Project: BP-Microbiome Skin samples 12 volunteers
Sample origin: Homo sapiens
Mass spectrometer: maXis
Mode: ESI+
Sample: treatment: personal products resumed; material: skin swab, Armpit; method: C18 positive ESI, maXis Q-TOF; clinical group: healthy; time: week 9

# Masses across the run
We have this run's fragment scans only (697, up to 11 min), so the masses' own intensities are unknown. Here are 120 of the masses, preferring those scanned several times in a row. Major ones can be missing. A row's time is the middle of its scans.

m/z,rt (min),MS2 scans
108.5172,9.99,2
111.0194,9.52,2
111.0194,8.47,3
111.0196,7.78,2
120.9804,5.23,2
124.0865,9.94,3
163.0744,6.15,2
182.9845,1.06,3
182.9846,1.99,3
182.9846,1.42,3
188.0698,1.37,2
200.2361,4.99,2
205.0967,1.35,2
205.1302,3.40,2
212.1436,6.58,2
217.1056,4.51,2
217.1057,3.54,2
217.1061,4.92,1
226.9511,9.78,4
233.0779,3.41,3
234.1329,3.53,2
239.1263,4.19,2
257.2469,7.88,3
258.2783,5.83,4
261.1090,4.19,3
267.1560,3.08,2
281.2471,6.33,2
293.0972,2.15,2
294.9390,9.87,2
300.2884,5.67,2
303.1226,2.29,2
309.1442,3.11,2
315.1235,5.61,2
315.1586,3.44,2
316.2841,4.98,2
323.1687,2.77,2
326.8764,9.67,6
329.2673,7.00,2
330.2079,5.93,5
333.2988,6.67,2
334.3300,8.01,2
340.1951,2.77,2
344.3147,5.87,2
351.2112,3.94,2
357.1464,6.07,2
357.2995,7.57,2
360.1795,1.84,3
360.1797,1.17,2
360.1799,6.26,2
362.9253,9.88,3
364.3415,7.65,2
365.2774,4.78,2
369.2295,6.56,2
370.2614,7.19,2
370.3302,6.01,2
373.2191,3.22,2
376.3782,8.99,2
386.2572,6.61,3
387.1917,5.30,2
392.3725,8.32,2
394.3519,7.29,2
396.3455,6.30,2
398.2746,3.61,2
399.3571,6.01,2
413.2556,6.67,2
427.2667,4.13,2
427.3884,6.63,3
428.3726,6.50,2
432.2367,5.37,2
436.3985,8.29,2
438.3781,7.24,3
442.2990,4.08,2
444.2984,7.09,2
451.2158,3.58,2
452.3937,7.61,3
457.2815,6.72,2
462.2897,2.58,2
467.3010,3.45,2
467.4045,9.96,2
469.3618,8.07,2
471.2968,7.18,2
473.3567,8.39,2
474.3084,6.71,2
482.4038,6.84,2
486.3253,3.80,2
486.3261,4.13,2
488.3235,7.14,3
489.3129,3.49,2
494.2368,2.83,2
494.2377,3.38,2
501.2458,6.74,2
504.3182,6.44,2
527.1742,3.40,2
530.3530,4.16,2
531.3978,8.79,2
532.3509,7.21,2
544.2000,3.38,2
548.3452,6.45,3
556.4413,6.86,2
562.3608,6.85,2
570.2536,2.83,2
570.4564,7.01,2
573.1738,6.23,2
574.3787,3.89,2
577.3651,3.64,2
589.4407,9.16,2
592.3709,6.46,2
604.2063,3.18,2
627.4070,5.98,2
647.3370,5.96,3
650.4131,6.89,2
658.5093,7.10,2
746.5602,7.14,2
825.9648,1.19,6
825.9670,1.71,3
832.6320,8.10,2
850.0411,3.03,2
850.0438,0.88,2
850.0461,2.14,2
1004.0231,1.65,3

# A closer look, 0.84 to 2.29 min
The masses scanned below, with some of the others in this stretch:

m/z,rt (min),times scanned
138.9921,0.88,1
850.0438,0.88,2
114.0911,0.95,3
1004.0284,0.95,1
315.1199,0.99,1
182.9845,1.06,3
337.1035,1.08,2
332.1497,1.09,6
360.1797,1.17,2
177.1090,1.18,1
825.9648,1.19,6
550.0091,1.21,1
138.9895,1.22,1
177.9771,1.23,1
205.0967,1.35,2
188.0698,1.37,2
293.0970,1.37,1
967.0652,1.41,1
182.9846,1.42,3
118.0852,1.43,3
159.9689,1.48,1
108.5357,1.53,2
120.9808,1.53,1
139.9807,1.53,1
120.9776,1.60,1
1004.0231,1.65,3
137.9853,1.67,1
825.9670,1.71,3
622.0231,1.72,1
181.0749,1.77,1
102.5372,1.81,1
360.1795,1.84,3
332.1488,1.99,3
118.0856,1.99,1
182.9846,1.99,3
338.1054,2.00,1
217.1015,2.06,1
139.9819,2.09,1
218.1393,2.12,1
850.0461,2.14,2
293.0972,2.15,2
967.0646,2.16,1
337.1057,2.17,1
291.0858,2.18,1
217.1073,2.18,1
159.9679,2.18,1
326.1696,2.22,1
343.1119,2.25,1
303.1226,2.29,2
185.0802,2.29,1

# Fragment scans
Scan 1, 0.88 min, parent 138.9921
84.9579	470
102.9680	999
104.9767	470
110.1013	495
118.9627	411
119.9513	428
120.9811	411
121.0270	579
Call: Reads as inorganic or metal-containing ion.

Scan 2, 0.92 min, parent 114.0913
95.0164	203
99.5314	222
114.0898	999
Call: Best ion formula, uncertain: C6H12NO+. This scan alone may not settle the call.

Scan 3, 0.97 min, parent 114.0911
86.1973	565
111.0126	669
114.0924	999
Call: Best ion formula, uncertain: C6H12NO+. Another ion of the same compound would help confirm this. Some main peaks are unassigned, so the spectrum may be mixed.

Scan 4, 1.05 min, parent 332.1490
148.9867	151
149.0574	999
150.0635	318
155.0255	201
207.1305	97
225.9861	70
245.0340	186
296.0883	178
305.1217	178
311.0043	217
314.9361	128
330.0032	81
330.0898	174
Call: Best ion formula, uncertain: C18H22NO5+. This scan alone may not settle the call. Some main peaks are unassigned, so the spectrum may be mixed.

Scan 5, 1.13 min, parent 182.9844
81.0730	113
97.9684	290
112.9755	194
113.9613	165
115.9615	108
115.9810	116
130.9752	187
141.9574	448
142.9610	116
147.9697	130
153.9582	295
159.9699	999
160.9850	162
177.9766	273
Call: Reads as inorganic or metal-containing ion. This scan alone may not settle the call.

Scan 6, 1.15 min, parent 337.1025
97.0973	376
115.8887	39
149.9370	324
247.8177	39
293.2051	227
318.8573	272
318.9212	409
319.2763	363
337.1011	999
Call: Best ion formula, uncertain: C18H18NaO5+. Another ion of the same compound would help confirm this. Some main peaks are unassigned, so the spectrum may be mixed.

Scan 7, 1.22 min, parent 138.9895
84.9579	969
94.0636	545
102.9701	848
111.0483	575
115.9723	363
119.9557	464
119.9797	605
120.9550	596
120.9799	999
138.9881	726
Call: Reads as inorganic or metal-containing ion. This scan alone may not settle the call.

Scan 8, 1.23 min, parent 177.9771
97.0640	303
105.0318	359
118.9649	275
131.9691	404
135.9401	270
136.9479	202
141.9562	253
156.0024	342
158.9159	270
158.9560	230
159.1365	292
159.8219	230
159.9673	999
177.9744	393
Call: Losses from the precursor: H2O to 159.9673, 2 H2O to 141.9562.

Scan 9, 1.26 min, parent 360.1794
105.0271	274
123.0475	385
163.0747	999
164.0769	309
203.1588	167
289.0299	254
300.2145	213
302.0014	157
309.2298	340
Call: Best ion formula, uncertain: C20H26NO5+. Some main peaks are unassigned, so the spectrum may be mixed.

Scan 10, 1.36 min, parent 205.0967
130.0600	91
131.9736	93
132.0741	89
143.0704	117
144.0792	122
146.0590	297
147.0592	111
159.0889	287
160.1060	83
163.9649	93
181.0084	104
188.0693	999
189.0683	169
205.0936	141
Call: [M+H]+ of C11H12N2O2, probably Tryptophan, NC(Cc1c[nH]c2ccccc12)C(=O)O. Class: Indoles and derivatives. This scan alone may not settle the call.
Peak formulas, by exact mass: 188.0693 = C11H10NO2+ | 146.0590 = C9H8NO+ | 144.0792 = C10H10N+
Candidates for C11H12N2O2 [M+H]+, with the chance of each: 0.87 Tryptophan, NC(Cc1c[nH]c2ccccc12)C(=O)O | 0.13 something else

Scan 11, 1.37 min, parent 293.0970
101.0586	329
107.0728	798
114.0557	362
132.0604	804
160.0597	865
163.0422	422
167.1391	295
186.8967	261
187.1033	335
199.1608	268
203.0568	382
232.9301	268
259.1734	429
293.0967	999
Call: Tentatively EDTA, O=C(O)CN(CCN(CC(=O)O)CC(=O)O)CC(=O)O (C10H16N2O8, [M+H]+).

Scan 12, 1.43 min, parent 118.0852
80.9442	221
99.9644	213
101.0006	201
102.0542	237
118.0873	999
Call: Best ion formula, uncertain: C5H12NO2+. This scan alone may not settle the call.

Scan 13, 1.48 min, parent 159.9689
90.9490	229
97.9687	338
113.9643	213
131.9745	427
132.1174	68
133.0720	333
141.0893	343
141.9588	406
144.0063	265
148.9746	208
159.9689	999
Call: Best ion formula, uncertain: C4H2NO4S+. This scan alone may not settle the call.

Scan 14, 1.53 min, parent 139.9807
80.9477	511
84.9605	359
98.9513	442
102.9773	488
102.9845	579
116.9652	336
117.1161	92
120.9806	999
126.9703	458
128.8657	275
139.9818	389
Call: Reads as inorganic or metal-containing ion.

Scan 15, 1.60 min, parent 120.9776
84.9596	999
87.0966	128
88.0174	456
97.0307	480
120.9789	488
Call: Reads as inorganic or metal-containing ion.

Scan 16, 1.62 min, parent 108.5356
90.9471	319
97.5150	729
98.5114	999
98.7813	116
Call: Reads as inorganic or metal-containing ion. This scan alone may not settle the call.

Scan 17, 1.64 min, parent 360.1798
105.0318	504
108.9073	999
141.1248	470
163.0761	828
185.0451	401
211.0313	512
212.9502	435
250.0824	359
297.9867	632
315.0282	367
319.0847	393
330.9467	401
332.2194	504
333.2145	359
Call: Best ion formula, uncertain: C20H26NO5+. This scan alone may not settle the call. Some main peaks are unassigned, so the spectrum may be mixed.

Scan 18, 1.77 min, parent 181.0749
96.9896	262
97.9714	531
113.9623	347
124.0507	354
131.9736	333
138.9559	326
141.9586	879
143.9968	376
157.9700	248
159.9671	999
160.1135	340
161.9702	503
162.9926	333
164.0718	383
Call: Reads as inorganic or metal-containing ion. This scan alone may not settle the call.

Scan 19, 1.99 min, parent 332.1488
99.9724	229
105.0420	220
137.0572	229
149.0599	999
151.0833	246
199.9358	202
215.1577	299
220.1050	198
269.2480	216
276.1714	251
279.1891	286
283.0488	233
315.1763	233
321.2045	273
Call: Best ion formula, uncertain: C18H22NO5+. This scan alone may not settle the call. Some main peaks are unassigned, so the spectrum may be mixed.

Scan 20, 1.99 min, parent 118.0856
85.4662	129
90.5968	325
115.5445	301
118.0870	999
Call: Best ion formula, uncertain: C5H12NO2+. This scan alone may not settle the call.

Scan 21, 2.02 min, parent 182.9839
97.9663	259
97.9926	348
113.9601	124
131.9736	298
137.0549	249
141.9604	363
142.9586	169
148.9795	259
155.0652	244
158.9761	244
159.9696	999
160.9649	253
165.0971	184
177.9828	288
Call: Reads as inorganic or metal-containing ion.

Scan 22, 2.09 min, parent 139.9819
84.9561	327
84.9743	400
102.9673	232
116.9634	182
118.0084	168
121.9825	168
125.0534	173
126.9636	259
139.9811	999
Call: Reads as inorganic or metal-containing ion. This scan alone may not settle the call.

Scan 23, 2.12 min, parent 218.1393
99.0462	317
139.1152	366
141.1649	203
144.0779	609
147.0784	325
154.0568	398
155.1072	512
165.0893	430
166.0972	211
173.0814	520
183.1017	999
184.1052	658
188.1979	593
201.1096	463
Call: Best ion formula, uncertain: C10H20NO4+.

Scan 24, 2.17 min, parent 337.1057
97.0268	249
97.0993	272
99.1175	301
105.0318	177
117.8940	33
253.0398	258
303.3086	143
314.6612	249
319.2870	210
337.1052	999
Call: Best ion formula, uncertain: C18H18NaO5+. Another ion of the same compound would help confirm this.

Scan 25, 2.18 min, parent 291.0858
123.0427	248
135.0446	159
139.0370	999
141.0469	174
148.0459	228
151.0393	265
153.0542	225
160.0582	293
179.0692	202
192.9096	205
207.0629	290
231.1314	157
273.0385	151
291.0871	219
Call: Ion C15H15O6+, likely [M+H]+ of C15H14O6; structure open. Some main peaks are unassigned, so the spectrum may be mixed.

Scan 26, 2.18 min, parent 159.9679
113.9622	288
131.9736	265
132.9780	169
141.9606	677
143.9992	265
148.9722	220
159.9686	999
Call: Losses from the precursor: CO to 131.9736, CH2O2 to 113.9622.

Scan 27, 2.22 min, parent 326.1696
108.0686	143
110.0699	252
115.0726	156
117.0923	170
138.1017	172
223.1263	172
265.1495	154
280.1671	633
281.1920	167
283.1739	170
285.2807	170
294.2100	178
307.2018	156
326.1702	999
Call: Best ion formula, uncertain: C15H24N3O5+. This scan alone may not settle the call.

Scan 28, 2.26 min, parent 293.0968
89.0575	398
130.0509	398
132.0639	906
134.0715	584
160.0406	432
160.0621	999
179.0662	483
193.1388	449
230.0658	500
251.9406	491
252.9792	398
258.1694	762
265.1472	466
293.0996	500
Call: Tentatively EDTA, O=C(O)CN(CCN(CC(=O)O)CC(=O)O)CC(=O)O (C10H16N2O8, [M+H]+). Class: Carboxylic acids and derivatives.
Peak formulas, by exact mass: 293.0996 = precursor | 230.0658 = C9H12NO6+ | 179.0662 = C5H11N2O5+ | 160.0406 = C9H6NO2+ | 132.0639 = C5H10NO3+ | 130.0509 = C5H8NO3+
Candidates for C10H16N2O8 [M+H]+, with the chance of each: 0.56 EDTA, O=C(O)CN(CCN(CC(=O)O)CC(=O)O)CC(=O)O | 0.44 something else

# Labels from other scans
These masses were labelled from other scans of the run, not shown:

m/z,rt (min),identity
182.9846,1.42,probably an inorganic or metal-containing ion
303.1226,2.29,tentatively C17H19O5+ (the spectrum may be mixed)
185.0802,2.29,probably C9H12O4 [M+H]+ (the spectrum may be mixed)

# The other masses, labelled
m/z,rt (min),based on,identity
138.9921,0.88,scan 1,probably an inorganic or metal-containing ion
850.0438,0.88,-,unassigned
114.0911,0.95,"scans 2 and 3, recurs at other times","tentatively C6H12NO+ (perhaps background, or a peak's tail)"
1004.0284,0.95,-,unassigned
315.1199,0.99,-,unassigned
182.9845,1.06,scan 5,probably an inorganic or metal-containing ion
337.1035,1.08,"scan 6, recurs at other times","tentatively C18H18NaO5+ (the spectrum may be mixed) (perhaps background, or a peak's tail)"
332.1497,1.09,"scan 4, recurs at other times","tentatively C18H22NO5+ (the spectrum may be mixed) (perhaps background, or a peak's tail)"
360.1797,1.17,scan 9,tentatively C20H26NO5+ (the spectrum may be mixed)
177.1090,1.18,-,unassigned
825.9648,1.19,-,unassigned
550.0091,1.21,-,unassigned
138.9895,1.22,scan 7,probably an inorganic or metal-containing ion
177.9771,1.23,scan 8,unassigned
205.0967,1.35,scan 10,"likely Tryptophan, C11H12N2O2 [M+H]+"
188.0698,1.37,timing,probably [M+H-NH3]+ of the molecule that gives 205.0967 (likely Tryptophan)
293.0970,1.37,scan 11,"tentatively EDTA, C10H16N2O8 [M+H]+, usually a lab contaminant"
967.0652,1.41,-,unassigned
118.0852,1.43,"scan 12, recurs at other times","tentatively C5H12NO2+ (perhaps background, or a peak's tail)"
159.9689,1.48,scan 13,tentatively C4H2NO4S+
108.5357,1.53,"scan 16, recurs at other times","probably an inorganic or metal-containing ion (perhaps background, or a peak's tail)"
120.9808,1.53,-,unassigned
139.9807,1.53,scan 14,probably an inorganic or metal-containing ion
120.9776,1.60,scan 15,probably an inorganic or metal-containing ion
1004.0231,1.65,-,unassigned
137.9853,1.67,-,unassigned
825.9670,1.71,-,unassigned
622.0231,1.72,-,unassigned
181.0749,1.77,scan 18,probably an inorganic or metal-containing ion
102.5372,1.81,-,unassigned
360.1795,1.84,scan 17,tentatively C20H26NO5+ (the spectrum may be mixed)
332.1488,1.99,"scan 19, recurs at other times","tentatively C18H22NO5+ (the spectrum may be mixed) (perhaps background, or a peak's tail)"
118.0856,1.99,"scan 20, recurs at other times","tentatively C5H12NO2+ (perhaps background, or a peak's tail)"
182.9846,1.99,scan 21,probably an inorganic or metal-containing ion
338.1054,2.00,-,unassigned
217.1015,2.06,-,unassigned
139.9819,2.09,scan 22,probably an inorganic or metal-containing ion
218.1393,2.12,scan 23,tentatively C10H20NO4+
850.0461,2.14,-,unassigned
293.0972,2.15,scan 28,"tentatively EDTA, C10H16N2O8 [M+H]+, usually a lab contaminant"
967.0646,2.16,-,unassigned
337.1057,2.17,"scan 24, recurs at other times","tentatively C18H18NaO5+ (perhaps background, or a peak's tail)"
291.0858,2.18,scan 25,probably C15H14O6 [M+H]+ (the spectrum may be mixed)
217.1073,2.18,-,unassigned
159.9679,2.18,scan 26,unassigned
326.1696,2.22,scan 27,tentatively C15H24N3O5+
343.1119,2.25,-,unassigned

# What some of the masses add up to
- At 1.35 min, 2 masses probably come from one molecule, likely Tryptophan (C11H12N2O2): 205.0967 [M+H]+ and 188.0698 [M+H-NH3]+.